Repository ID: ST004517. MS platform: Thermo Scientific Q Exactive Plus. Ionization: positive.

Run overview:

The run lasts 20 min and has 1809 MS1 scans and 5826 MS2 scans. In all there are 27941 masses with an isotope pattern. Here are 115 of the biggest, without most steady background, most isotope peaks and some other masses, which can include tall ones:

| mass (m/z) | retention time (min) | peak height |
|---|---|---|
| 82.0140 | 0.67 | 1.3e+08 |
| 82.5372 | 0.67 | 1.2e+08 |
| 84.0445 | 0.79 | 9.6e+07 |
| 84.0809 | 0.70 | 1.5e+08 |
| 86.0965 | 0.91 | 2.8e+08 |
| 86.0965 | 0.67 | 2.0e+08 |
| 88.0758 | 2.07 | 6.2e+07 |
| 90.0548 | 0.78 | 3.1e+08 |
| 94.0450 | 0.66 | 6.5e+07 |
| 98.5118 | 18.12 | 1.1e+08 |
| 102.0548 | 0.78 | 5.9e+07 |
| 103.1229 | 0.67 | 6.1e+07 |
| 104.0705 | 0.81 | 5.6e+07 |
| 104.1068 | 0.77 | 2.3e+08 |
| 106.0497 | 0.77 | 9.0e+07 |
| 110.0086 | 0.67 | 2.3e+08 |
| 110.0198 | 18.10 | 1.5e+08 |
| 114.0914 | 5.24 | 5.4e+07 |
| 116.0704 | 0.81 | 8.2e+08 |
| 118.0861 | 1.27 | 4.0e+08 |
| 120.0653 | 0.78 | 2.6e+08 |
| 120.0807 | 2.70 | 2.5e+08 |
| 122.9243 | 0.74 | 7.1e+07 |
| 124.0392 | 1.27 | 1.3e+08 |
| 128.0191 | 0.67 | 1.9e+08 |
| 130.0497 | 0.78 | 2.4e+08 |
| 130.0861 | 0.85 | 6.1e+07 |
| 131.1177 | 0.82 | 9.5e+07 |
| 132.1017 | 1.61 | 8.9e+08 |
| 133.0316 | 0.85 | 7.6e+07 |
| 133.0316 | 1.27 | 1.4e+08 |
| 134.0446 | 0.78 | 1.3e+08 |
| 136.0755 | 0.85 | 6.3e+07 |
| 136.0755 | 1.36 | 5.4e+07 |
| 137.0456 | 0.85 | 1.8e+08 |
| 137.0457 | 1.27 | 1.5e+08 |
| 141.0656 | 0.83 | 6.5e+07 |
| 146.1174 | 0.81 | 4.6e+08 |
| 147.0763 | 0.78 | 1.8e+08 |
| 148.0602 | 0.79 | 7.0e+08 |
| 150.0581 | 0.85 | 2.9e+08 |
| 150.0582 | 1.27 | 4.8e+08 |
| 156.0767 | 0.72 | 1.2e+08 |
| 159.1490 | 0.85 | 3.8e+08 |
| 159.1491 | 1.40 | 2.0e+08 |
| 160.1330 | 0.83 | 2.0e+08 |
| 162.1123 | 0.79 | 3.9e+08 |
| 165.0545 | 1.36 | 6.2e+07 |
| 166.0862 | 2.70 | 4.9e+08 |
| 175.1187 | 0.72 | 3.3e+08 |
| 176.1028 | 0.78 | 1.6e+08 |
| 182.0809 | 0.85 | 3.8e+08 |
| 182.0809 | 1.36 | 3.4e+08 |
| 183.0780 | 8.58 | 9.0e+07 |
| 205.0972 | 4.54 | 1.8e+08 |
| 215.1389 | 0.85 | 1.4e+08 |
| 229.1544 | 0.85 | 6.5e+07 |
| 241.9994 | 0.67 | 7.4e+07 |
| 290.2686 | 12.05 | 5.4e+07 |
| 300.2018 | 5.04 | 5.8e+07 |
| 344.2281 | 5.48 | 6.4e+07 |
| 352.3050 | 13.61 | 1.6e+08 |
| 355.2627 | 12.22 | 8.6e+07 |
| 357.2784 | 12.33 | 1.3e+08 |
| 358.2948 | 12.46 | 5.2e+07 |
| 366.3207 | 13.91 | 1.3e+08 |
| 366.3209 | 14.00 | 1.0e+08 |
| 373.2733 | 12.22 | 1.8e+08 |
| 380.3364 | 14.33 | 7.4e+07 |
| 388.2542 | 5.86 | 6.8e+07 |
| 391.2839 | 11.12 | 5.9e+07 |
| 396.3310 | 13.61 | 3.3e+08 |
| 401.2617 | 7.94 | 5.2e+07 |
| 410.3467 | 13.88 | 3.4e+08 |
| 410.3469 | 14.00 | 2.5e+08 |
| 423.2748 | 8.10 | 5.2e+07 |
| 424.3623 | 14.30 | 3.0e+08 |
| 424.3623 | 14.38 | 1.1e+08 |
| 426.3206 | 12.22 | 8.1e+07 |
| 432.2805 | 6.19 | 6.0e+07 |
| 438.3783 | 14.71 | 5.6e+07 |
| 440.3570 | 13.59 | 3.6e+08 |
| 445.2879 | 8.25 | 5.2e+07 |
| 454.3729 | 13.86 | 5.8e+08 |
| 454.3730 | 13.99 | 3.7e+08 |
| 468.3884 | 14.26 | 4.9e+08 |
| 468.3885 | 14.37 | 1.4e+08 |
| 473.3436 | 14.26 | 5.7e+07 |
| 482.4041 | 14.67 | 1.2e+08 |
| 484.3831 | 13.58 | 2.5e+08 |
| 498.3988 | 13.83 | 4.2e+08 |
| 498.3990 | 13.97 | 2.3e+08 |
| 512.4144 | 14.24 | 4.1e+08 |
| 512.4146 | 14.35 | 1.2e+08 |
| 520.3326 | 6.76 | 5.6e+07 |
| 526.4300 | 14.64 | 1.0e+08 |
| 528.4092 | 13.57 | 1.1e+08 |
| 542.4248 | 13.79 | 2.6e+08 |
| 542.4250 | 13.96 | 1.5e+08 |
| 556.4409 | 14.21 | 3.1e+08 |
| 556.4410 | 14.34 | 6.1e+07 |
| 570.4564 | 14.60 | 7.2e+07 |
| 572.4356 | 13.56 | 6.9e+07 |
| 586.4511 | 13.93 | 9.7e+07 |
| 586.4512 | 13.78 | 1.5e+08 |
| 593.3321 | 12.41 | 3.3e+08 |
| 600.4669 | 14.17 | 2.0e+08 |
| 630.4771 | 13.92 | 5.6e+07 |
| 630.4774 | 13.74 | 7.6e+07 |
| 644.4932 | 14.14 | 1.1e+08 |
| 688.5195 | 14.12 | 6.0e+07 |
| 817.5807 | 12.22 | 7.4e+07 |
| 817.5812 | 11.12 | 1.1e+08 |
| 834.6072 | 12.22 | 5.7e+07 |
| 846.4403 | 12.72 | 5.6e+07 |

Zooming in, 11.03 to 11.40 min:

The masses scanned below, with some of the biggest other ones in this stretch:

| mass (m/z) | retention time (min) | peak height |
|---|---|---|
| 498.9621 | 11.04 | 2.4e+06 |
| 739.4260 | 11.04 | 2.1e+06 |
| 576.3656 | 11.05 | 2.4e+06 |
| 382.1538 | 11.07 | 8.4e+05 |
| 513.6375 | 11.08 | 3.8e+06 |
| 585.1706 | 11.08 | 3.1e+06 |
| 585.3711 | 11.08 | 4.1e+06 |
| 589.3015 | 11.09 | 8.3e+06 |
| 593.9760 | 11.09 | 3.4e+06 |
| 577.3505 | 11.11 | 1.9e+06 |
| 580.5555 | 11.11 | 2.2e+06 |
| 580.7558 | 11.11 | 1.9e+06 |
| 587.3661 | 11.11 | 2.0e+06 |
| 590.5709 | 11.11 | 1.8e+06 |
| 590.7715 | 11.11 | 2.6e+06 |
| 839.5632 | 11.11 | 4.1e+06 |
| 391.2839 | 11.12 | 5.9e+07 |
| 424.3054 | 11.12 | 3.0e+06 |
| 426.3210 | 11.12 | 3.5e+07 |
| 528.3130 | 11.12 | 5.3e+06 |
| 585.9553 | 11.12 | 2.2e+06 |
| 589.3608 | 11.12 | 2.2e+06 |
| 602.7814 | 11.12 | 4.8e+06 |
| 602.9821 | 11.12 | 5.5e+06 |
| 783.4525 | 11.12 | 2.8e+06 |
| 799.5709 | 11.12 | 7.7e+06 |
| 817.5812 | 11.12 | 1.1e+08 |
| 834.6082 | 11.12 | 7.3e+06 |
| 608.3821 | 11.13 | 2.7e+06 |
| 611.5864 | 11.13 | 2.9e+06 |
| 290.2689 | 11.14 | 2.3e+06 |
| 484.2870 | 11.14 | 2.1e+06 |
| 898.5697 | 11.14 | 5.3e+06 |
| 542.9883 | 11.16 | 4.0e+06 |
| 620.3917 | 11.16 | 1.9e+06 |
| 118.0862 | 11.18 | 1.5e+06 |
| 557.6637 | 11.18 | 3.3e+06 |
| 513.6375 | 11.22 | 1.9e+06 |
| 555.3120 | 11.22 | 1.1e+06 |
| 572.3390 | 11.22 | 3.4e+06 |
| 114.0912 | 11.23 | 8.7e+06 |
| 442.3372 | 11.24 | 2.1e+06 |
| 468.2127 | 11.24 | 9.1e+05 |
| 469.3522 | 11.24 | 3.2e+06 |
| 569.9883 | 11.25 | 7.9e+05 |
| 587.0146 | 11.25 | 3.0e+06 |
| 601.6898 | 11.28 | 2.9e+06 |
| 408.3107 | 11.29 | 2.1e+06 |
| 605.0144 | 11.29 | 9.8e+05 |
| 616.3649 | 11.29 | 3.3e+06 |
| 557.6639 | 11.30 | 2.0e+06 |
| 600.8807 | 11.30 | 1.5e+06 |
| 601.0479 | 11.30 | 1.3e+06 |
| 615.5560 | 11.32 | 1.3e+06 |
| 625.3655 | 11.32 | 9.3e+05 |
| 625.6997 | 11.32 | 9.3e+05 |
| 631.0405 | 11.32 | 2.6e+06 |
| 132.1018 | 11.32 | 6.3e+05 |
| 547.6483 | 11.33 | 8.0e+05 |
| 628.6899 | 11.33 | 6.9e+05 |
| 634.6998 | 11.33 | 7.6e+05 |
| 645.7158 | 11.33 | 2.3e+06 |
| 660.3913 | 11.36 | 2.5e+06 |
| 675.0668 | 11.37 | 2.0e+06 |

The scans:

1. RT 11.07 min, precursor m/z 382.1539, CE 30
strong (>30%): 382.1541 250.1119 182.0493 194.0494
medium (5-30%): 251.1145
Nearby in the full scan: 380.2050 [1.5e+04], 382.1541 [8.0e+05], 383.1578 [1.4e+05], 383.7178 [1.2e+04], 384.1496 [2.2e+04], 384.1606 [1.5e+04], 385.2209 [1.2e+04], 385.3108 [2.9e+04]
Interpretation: [M+H]+ of C16H23N5O4S, probably CSc1nc(NCC=C(C)C)c2ncn(C3OC(CO)C(O)C3O)c2n1. Confidence 0.77.
Structure candidates for C16H23N5O4S [M+H]+, most likely first: CSc1nc(NCC=C(C)C)c2ncn(C3OC(CO)C(O)C3O)c2n1 77% | something else 23%
Fragment ions: 382.1541 precursor | 250.1119 C11H16N5S+ (*n1cnc2c(NCC=C(C)C)nc(SC)nc21) | 194.0494 C7H8N5S+ | 182.0493 C6H8N5S+

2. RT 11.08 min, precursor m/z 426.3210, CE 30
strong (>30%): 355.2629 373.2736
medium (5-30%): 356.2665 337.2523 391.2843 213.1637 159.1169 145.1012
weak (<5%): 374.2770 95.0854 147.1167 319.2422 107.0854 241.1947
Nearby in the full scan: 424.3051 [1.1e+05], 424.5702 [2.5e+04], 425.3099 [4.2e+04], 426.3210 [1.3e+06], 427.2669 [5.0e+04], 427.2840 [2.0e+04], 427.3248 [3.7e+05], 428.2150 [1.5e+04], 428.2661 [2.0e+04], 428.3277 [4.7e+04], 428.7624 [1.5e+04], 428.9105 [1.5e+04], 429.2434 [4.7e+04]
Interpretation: Level 2: cholic acid | C24H40O5 | [M+NH4]+ | CC(CCC(=O)O)C1CCC2C3C(O)CC4CC(O)CCC4(C)C3CC(O)C12C.
Fragment ions: 373.2736 C24H37O3+ (loss of 2 H2O + NH3) | 355.2629 C24H35O2+ | 337.2523 C24H33O+ | 213.1637 C16H21+ | 159.1169 C12H15+ | 147.1167 C11H15+ | 145.1012 C11H13+ | 107.0854 C8H11+ | 95.0854 C7H11+

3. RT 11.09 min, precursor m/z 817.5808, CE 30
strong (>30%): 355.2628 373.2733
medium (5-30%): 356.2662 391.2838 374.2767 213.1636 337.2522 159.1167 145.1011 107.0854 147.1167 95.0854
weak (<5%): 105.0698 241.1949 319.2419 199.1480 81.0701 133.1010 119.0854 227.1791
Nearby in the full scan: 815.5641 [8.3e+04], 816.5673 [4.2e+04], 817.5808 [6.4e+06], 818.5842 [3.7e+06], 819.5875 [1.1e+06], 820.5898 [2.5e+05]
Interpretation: Elutes with scan 2, and the two masses fit one molecule, C24H40O5, as [M+NH4]+ there and [2M+H]+ here. So this ion is probably C48H81O10+.
Fragment ions: 391.2838 C24H39O4+ | 373.2733 C24H37O3+ | 355.2628 C24H35O2+ | 337.2522 C24H33O+ | 319.2419 C24H31+ | 241.1949 C18H25+ | 227.1791 C17H23+ | 213.1636 C16H21+ | 199.1480 C15H19+ | 159.1167 C12H15+ | 147.1167 C11H15+ | 145.1011 C11H13+ | 119.0854 C9H11+ | 107.0854 C8H11+ | 105.0698 C8H9+ | 95.0854 C7H11+ | 81.0701 C6H9+

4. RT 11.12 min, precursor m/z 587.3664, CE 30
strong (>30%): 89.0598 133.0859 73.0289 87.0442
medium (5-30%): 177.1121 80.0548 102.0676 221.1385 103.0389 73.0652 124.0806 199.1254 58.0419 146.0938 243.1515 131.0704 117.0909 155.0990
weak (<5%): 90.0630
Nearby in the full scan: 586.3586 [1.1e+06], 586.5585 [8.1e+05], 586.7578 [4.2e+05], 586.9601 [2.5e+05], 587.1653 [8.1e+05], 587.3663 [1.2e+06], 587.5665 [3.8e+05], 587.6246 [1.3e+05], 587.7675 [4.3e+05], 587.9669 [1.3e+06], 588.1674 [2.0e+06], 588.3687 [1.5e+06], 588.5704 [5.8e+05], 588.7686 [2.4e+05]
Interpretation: Low-mass fragments fit 131.0704 C6H11O3+, 117.0909 C6H13O2+, 103.0389 C4H7O3+, 89.0598 C4H9O2+, 87.0442 C4H7O2+, 73.0652 C4H9O+, 73.0289 C3H5O2+. Commonly read as 89.0598 (polyethylene glycol unit), though other structures fit. No formula scored well. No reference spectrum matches. The spectrum may be mixed.

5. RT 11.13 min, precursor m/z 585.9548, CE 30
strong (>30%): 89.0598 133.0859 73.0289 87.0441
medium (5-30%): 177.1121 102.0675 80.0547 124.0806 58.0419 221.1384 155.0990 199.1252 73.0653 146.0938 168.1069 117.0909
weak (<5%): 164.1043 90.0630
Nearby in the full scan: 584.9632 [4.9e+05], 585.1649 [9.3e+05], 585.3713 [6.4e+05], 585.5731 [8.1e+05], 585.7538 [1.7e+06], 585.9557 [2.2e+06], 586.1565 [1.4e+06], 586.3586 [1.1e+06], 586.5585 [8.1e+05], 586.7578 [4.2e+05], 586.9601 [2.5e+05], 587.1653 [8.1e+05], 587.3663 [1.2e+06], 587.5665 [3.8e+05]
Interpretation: Low-mass fragments fit 117.0909 C6H13O2+, 89.0598 C4H9O2+, 87.0441 C4H7O2+, 73.0653 C4H9O+, 73.0289 C3H5O2+. Commonly read as 89.0598 (polyethylene glycol unit), though other structures fit. No formula scored well. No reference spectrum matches. The spectrum may be mixed.

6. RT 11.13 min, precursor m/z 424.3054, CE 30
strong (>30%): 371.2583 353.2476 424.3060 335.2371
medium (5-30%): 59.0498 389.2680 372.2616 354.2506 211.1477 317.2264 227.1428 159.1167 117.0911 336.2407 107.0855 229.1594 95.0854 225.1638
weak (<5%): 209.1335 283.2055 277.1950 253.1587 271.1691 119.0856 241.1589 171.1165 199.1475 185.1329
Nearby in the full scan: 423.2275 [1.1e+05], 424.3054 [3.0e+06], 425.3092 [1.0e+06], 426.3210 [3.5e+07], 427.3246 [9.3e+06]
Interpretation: [M+NH4]+ of C24H38O5; probably 3-Dehydrocholic acid, CC(CCC(=O)O)C1CCC2C3C(O)CC4CC(=O)CCC4(C)C3CC(O)C12C or a near isomer. Confidence 0.85.
Structure candidates for C24H38O5 [M+NH4]+, most likely first: 3-Dehydrocholic acid, CC(CCC(=O)O)C1CCC2C3C(O)CC4CC(=O)CCC4(C)C3CC(O)C12C 20% | something else 80%
Fragment ions: 424.3060 precursor | 389.2680 C24H37O4+ (loss of H2O + NH3) | 371.2583 C24H35O3+ (loss of 2 H2O + NH3) | 353.2476 C24H33O2+ | 335.2371 C24H31O+ | 277.1950 C21H25+ | 229.1594 C16H21O+ | 227.1428 C16H19O+ | 225.1638 C17H21+ | 211.1477 C16H19+ | 199.1475 C15H19+ | 185.1329 C14H17+ | 171.1165 C13H15+ | 159.1167 C12H15+ | 119.0856 C9H11+ | 117.0911 C6H13O2+ | 107.0855 C8H11+ | 95.0854 C7H11+ | 59.0498 C3H7O+

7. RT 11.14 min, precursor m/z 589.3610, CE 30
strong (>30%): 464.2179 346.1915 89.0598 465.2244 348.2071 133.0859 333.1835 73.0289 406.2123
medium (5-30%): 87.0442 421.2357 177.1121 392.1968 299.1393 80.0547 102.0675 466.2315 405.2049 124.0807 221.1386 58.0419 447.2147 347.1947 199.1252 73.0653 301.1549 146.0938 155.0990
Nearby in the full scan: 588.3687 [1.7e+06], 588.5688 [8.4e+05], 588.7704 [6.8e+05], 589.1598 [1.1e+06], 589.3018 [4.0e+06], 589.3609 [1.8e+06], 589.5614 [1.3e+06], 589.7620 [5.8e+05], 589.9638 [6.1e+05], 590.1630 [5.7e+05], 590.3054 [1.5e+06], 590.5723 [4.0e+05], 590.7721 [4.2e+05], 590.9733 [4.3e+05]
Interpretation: Low-mass fragments fit 89.0598 C4H9O2+, 87.0442 C4H7O2+, 73.0653 C4H9O+, 73.0289 C3H5O2+. Commonly read as 89.0598 (polyethylene glycol unit), though other structures fit. No formula scored well. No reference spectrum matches. The spectrum may be mixed.

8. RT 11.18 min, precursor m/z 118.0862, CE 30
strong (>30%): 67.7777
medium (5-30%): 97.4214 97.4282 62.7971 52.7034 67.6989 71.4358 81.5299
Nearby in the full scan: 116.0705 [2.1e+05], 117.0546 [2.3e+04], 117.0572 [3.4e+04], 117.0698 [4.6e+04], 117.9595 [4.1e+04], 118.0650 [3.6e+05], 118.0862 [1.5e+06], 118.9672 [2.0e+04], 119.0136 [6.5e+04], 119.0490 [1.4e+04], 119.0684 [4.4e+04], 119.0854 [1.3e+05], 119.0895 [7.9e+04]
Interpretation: Best ion formula, uncertain: C5H12NO2+. A better scan would help confirm this. Some main peaks are unassigned, so the spectrum may be mixed.

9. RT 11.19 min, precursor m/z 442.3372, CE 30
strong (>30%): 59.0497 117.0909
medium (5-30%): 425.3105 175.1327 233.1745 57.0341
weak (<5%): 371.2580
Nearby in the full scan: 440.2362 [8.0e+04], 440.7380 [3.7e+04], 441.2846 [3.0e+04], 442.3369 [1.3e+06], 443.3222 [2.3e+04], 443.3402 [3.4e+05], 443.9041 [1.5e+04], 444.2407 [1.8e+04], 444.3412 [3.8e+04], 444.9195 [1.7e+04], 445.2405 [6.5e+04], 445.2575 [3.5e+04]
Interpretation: [M+NH4]+ of C21H44O8, probably PPG (7), CC(O)COC(C)COC(C)COC(C)COC(C)COC(C)COC(C)CO. Confidence 0.85. Likely class: Organooxygen compounds.
Structure candidates for C21H44O8 [M+NH4]+, most likely first: PPG (7), CC(O)COC(C)COC(C)COC(C)COC(C)COC(C)COC(C)CO 85% | CC(O)COCC(C)OCC(C)OCC(C)OCC(C)OCC(C)OCC(C)O 3% | something else 12%
Fragment ions: 425.3105 C21H45O8+ (loss of NH3) | 233.1745 C12H25O4+ | 175.1327 C9H19O3+ | 117.0909 C6H13O2+ | 59.0497 C3H7O+ | 57.0341 C3H5O+

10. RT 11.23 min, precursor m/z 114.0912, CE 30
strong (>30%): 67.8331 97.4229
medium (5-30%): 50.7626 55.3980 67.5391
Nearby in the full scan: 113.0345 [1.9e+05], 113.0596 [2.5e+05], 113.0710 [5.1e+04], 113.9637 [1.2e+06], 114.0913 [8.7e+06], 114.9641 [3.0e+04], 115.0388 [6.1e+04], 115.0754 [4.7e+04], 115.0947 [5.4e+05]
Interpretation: Best ion formula, uncertain: C6H12NO+. A better scan would help confirm this. Some main peaks are unassigned, so the spectrum may be mixed.

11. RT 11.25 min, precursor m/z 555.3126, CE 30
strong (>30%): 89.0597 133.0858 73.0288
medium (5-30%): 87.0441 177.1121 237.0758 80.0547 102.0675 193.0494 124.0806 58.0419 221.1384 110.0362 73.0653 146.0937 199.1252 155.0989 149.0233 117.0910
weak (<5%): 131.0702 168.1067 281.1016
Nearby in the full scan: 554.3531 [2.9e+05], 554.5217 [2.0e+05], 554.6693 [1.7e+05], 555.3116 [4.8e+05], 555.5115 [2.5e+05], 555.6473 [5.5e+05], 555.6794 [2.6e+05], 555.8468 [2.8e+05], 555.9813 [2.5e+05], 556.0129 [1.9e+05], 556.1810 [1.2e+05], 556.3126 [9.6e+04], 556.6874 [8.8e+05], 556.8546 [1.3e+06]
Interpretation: Low-mass fragments fit 117.0910 C6H13O2+, 89.0597 C4H9O2+, 87.0441 C4H7O2+, 73.0653 C4H9O+, 73.0288 C3H5O2+. Commonly read as 89.0597 (polyethylene glycol unit), though other structures fit. No formula scored well. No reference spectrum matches. The spectrum may be mixed.

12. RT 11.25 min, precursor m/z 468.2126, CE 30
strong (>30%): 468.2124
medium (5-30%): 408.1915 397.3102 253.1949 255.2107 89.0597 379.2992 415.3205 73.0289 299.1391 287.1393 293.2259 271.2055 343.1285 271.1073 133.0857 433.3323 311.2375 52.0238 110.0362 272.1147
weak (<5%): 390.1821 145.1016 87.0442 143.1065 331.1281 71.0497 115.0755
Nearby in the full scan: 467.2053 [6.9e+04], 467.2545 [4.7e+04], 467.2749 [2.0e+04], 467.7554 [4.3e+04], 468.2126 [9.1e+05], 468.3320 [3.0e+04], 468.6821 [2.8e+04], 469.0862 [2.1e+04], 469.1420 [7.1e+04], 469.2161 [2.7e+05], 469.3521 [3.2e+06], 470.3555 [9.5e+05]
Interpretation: Best ion formula, uncertain: C25H30N3O6+. Confidence 0.70.
Fragment ions: 468.2124 precursor | 408.1915 C23H26N3O4+ (loss of C2H4O2) | 390.1821 C23H24N3O3+ (loss of C2H6O3) | 343.1285 C18H19N2O5+ | 331.1281 C17H19N2O5+ | 299.1391 C17H19N2O3+ | 293.2259 C22H29+ | 287.1393 C16H19N2O3+ | 272.1147 C15H16N2O3+• | 271.2055 C19H27O+ | 271.1073 C15H15N2O3+ | 255.2107 C19H27+ | 253.1949 C19H25+ | 145.1016 C11H13+ | 143.1065 C8H15O2+ | 115.0755 C6H11O2+ | 110.0362 C6H6O2+• | 87.0442 C4H7O2+ | 73.0289 C3H5O2+ | 71.0497 C4H7O+

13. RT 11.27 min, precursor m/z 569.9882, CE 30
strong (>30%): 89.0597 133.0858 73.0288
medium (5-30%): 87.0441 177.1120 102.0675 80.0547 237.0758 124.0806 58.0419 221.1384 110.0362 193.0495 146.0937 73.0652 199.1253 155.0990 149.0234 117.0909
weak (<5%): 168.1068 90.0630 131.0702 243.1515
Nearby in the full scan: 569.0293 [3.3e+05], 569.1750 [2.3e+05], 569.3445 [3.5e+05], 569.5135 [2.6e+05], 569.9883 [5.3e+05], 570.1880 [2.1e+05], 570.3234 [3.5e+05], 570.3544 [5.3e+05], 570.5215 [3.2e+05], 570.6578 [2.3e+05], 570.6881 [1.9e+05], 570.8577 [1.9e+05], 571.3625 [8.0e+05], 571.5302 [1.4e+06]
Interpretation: Low-mass fragments fit 117.0909 C6H13O2+, 89.0597 C4H9O2+, 87.0441 C4H7O2+, 73.0652 C4H9O+, 73.0288 C3H5O2+. Commonly read as 89.0597 (polyethylene glycol unit), though other structures fit. Tentative formulas, best first: C13H18NO20P2+, score 0.40. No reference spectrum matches. The spectrum may be mixed.

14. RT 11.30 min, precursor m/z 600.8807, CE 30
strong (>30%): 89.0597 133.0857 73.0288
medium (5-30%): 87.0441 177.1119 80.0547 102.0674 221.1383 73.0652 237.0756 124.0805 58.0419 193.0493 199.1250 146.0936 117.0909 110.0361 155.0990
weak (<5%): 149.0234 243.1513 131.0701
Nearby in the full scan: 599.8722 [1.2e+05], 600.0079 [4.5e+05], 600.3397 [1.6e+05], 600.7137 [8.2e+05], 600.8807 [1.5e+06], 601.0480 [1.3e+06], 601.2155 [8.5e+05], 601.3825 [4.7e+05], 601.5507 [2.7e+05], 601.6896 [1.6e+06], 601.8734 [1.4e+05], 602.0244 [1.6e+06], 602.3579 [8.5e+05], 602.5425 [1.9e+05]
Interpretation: Low-mass fragments fit 117.0909 C6H13O2+, 89.0597 C4H9O2+, 87.0441 C4H7O2+, 73.0652 C4H9O+, 73.0288 C3H5O2+. Commonly read as 89.0597 (polyethylene glycol unit), though other structures fit. No formula scored well. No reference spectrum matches. The spectrum may be mixed.

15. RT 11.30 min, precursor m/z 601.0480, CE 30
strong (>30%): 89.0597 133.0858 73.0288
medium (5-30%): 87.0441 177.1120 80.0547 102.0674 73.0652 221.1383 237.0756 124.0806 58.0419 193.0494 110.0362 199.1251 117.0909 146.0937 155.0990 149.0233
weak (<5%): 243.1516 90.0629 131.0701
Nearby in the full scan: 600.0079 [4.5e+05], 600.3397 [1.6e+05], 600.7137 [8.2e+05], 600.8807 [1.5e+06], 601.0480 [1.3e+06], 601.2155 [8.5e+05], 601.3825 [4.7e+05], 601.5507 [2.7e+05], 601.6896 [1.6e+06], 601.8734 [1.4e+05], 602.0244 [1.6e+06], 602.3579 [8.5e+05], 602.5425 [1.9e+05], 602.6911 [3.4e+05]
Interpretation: Low-mass fragments fit 117.0909 C6H13O2+, 89.0597 C4H9O2+, 87.0441 C4H7O2+, 73.0652 C4H9O+, 73.0288 C3H5O2+. Commonly read as 89.0597 (polyethylene glycol unit), though other structures fit. No formula scored well. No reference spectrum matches. The spectrum may be mixed.

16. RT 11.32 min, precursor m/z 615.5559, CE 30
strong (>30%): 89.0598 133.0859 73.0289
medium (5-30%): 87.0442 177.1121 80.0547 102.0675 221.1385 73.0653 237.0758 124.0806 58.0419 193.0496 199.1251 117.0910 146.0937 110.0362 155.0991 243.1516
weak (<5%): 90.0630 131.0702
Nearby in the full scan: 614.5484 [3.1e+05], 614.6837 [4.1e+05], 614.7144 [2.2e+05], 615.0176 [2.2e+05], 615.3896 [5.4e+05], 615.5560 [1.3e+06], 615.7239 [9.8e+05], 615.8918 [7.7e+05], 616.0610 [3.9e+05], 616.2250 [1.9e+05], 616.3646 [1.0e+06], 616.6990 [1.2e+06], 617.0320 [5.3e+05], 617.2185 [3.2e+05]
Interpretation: Low-mass fragments fit 117.0910 C6H13O2+, 89.0598 C4H9O2+, 87.0442 C4H7O2+, 73.0653 C4H9O+, 73.0289 C3H5O2+. Commonly read as 89.0598 (polyethylene glycol unit), though other structures fit. No formula scored well. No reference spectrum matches. The spectrum may be mixed.

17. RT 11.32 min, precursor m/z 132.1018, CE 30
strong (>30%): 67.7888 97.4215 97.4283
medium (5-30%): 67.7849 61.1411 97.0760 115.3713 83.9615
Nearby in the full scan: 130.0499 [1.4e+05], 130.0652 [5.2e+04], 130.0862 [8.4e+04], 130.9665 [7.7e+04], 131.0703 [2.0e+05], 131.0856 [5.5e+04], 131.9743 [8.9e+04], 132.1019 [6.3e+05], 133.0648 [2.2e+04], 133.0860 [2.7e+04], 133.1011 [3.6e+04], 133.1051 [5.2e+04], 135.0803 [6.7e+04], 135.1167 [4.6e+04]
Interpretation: The ion is C6H14NO2+. A better scan would help confirm this. Some main peaks are unassigned, so the spectrum may be mixed.

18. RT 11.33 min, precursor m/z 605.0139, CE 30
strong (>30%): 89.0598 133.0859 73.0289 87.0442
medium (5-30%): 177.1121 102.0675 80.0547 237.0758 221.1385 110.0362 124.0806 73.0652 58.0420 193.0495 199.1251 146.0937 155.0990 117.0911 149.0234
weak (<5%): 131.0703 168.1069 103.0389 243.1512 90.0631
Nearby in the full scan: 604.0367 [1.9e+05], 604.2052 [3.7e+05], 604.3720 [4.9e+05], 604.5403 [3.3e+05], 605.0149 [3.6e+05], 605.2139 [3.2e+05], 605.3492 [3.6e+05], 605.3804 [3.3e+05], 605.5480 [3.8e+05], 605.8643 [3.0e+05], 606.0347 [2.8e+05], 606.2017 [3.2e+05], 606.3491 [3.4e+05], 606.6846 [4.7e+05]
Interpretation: Low-mass fragments fit 117.0911 C6H13O2+, 89.0598 C4H9O2+, 87.0442 C4H7O2+, 73.0652 C4H9O+, 73.0289 C3H5O2+. Commonly read as 89.0598 (polyethylene glycol unit), though other structures fit. Tentative formulas, best first: C14H23O22P2+, score 0.46. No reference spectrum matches. The spectrum may be mixed.

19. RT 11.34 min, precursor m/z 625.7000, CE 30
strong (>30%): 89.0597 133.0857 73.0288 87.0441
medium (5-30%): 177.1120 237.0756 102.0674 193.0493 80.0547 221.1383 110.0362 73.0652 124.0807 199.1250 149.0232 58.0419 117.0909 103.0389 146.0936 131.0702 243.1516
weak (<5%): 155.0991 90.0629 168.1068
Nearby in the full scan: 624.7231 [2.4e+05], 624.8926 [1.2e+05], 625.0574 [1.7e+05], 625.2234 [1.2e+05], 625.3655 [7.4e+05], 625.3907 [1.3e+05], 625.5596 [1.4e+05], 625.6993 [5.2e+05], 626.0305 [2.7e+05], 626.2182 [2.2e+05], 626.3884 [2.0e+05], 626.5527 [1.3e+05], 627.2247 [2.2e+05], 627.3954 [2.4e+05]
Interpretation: Low-mass fragments fit 131.0702 C6H11O3+, 117.0909 C6H13O2+, 103.0389 C4H7O3+, 89.0597 C4H9O2+, 87.0441 C4H7O2+, 73.0652 C4H9O+, 73.0288 C3H5O2+. Commonly read as 89.0597 (polyethylene glycol unit), though other structures fit. No formula scored well. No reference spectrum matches. The spectrum may be mixed.

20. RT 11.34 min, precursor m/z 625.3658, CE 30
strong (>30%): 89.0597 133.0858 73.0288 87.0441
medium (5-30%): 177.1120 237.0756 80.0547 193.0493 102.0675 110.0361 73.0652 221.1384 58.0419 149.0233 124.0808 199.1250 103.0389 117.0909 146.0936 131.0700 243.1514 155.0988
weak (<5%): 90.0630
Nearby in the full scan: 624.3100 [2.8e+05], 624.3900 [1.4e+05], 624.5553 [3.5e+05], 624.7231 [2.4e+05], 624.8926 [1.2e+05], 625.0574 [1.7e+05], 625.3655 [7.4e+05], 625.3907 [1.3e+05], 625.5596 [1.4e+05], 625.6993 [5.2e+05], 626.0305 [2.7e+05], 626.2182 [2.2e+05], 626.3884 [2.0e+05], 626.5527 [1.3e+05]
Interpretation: Low-mass fragments fit 131.0700 C6H11O3+, 117.0909 C6H13O2+, 103.0389 C4H7O3+, 89.0597 C4H9O2+, 87.0441 C4H7O2+, 73.0652 C4H9O+, 73.0288 C3H5O2+. Commonly read as 89.0597 (polyethylene glycol unit), though other structures fit. No formula scored well. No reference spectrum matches. The spectrum may be mixed.

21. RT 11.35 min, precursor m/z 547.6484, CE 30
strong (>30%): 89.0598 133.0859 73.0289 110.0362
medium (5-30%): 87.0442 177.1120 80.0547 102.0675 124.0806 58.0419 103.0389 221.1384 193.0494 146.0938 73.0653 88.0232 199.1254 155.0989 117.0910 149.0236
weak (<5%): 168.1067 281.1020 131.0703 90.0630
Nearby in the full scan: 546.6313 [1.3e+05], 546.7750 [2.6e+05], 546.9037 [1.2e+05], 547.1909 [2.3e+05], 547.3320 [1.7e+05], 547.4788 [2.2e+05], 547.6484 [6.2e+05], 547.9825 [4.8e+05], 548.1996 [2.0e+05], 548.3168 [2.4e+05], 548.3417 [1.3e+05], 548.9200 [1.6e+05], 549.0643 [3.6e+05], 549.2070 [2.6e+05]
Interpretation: Low-mass fragments fit 117.0910 C6H13O2+, 103.0389 C4H7O3+, 89.0598 C4H9O2+, 87.0442 C4H7O2+, 73.0653 C4H9O+, 73.0289 C3H5O2+. Commonly read as 89.0598 (polyethylene glycol unit), though other structures fit. No formula scored well. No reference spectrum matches. The spectrum may be mixed.

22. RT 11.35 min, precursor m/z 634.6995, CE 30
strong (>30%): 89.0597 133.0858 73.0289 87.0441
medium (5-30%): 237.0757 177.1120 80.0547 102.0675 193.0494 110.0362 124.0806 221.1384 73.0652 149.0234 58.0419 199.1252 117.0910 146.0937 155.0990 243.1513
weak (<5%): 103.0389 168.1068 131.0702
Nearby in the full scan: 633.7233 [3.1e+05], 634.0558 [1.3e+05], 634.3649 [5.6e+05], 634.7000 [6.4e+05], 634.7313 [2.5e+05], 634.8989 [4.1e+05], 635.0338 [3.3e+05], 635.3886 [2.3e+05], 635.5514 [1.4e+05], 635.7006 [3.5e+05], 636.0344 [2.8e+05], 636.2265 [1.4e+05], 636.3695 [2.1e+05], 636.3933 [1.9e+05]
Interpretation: Low-mass fragments fit 117.0910 C6H13O2+, 89.0597 C4H9O2+, 87.0441 C4H7O2+, 73.0652 C4H9O+, 73.0289 C3H5O2+. Commonly read as 89.0597 (polyethylene glycol unit), though other structures fit. No formula scored well. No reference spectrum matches. The spectrum may be mixed.

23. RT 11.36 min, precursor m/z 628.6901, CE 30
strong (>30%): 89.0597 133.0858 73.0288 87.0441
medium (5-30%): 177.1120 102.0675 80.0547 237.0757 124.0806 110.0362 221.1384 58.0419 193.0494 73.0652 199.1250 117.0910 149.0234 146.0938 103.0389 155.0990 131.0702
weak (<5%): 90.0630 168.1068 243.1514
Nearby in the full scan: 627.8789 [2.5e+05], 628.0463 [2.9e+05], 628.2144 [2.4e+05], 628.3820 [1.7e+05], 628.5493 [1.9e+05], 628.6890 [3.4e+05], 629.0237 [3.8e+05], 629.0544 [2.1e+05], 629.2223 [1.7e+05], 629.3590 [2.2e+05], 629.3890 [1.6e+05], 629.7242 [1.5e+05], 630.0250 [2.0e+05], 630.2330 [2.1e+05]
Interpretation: Low-mass fragments fit 131.0702 C6H11O3+, 117.0910 C6H13O2+, 103.0389 C4H7O3+, 89.0597 C4H9O2+, 87.0441 C4H7O2+, 73.0652 C4H9O+, 73.0288 C3H5O2+. Commonly read as 89.0597 (polyethylene glycol unit), though other structures fit. No formula scored well. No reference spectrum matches. The spectrum may be mixed.

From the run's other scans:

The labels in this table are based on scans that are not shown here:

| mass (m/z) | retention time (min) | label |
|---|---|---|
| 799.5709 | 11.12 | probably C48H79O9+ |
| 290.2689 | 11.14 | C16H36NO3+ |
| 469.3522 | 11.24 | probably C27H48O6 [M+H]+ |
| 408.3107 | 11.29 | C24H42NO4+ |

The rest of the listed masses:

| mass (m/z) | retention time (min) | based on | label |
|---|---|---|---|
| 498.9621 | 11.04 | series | likely an ethoxylated polymer, one of a series with steps of C2H4O |
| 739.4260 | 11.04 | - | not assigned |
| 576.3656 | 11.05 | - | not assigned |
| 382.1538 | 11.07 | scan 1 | likely CSc1nc(NCC=C(C)C)c2ncn(C3OC(CO)C(O)C3O)c2n1, C16H23N5O4S [M+H]+ |
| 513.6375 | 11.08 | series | likely an ethoxylated polymer, one of a series with steps of C2H4O |
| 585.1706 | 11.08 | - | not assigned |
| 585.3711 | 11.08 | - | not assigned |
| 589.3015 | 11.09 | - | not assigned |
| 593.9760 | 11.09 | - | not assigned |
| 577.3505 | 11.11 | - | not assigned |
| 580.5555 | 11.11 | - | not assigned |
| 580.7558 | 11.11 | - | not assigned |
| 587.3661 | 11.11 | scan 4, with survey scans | probably an isotope peak of 585.3711 |
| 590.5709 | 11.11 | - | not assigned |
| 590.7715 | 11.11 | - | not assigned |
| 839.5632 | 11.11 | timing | probably [2M+Na]+ of the molecule that gives 426.3210 (putatively cholic acid) |
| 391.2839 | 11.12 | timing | probably [M+H-H2O]+ of the molecule that gives 426.3210 (putatively cholic acid) |
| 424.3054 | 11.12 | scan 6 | likely 3-Dehydrocholic acid or an isomer, C24H38O5 [M+NH4]+ |
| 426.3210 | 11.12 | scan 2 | putatively cholic acid, C24H40O5 [M+NH4]+ |
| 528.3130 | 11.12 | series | likely an ethoxylated polymer, one of a series with steps of C2H4O |
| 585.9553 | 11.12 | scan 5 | not assigned |
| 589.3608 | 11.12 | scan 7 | not assigned |
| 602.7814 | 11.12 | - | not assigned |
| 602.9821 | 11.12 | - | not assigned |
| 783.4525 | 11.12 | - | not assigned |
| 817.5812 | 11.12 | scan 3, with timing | probably [2M+H]+ of the molecule that gives 426.3210 (putatively cholic acid) |
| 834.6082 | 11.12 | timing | probably [2M+NH4]+ of the molecule that gives 426.3210 (putatively cholic acid) |
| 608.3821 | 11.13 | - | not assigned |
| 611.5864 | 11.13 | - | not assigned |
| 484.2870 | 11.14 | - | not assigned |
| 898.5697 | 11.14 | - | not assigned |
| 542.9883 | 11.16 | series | likely an ethoxylated polymer, one of a series with steps of C2H4O |
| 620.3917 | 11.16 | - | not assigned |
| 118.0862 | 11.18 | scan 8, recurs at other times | tentatively C5H12NO2+ (the spectrum may be mixed) (perhaps background, or a peak's tail) |
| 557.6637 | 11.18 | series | likely an ethoxylated polymer, one of a series with steps of C2H4O |
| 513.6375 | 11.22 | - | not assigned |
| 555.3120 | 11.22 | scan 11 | not assigned |
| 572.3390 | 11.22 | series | likely an ethoxylated polymer, one of a series with steps of C2H4O |
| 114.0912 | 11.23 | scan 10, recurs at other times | tentatively C6H12NO+ (the spectrum may be mixed) (perhaps background, or a peak's tail) |
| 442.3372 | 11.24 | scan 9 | likely PPG (7), C21H44O8 [M+NH4]+, usually a lab contaminant |
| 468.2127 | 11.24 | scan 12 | tentatively C25H30N3O6+ |
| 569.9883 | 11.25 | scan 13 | not assigned |
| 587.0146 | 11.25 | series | likely an ethoxylated polymer, one of a series with steps of C2H4O |
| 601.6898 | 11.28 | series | likely an ethoxylated polymer, one of a series with steps of C2H4O |
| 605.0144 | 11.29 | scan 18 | not assigned |
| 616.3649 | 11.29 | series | likely an ethoxylated polymer, one of a series with steps of C2H4O |
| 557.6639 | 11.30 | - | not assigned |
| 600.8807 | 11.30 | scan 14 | not assigned |
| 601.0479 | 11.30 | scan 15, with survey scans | probably an isotope peak of 600.7137 |
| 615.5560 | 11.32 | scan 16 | not assigned |
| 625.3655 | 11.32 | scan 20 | not assigned |
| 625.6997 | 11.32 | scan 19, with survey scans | probably an isotope peak of 625.3655 |
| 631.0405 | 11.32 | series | likely an ethoxylated polymer, one of a series with steps of C2H4O |
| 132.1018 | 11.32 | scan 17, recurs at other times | probably C6H14NO2+ (the spectrum may be mixed) (perhaps background, or a peak's tail) |
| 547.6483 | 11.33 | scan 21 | not assigned |
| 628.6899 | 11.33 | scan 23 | not assigned |
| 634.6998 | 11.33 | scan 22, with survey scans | probably an isotope peak of 634.3649 |
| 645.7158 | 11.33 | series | likely an ethoxylated polymer, one of a series with steps of C2H4O |
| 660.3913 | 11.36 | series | likely an ethoxylated polymer, one of a series with steps of C2H4O |
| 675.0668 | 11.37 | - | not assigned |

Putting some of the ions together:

- At 11.12 min, 5 masses probably come from one molecule, putatively cholic acid (C24H40O5): 426.3210 [M+NH4]+, 391.2839 [M+H-H2O]+, 817.5812 [2M+H]+, 839.5632 [2M+Na]+ and 834.6082 [2M+NH4]+.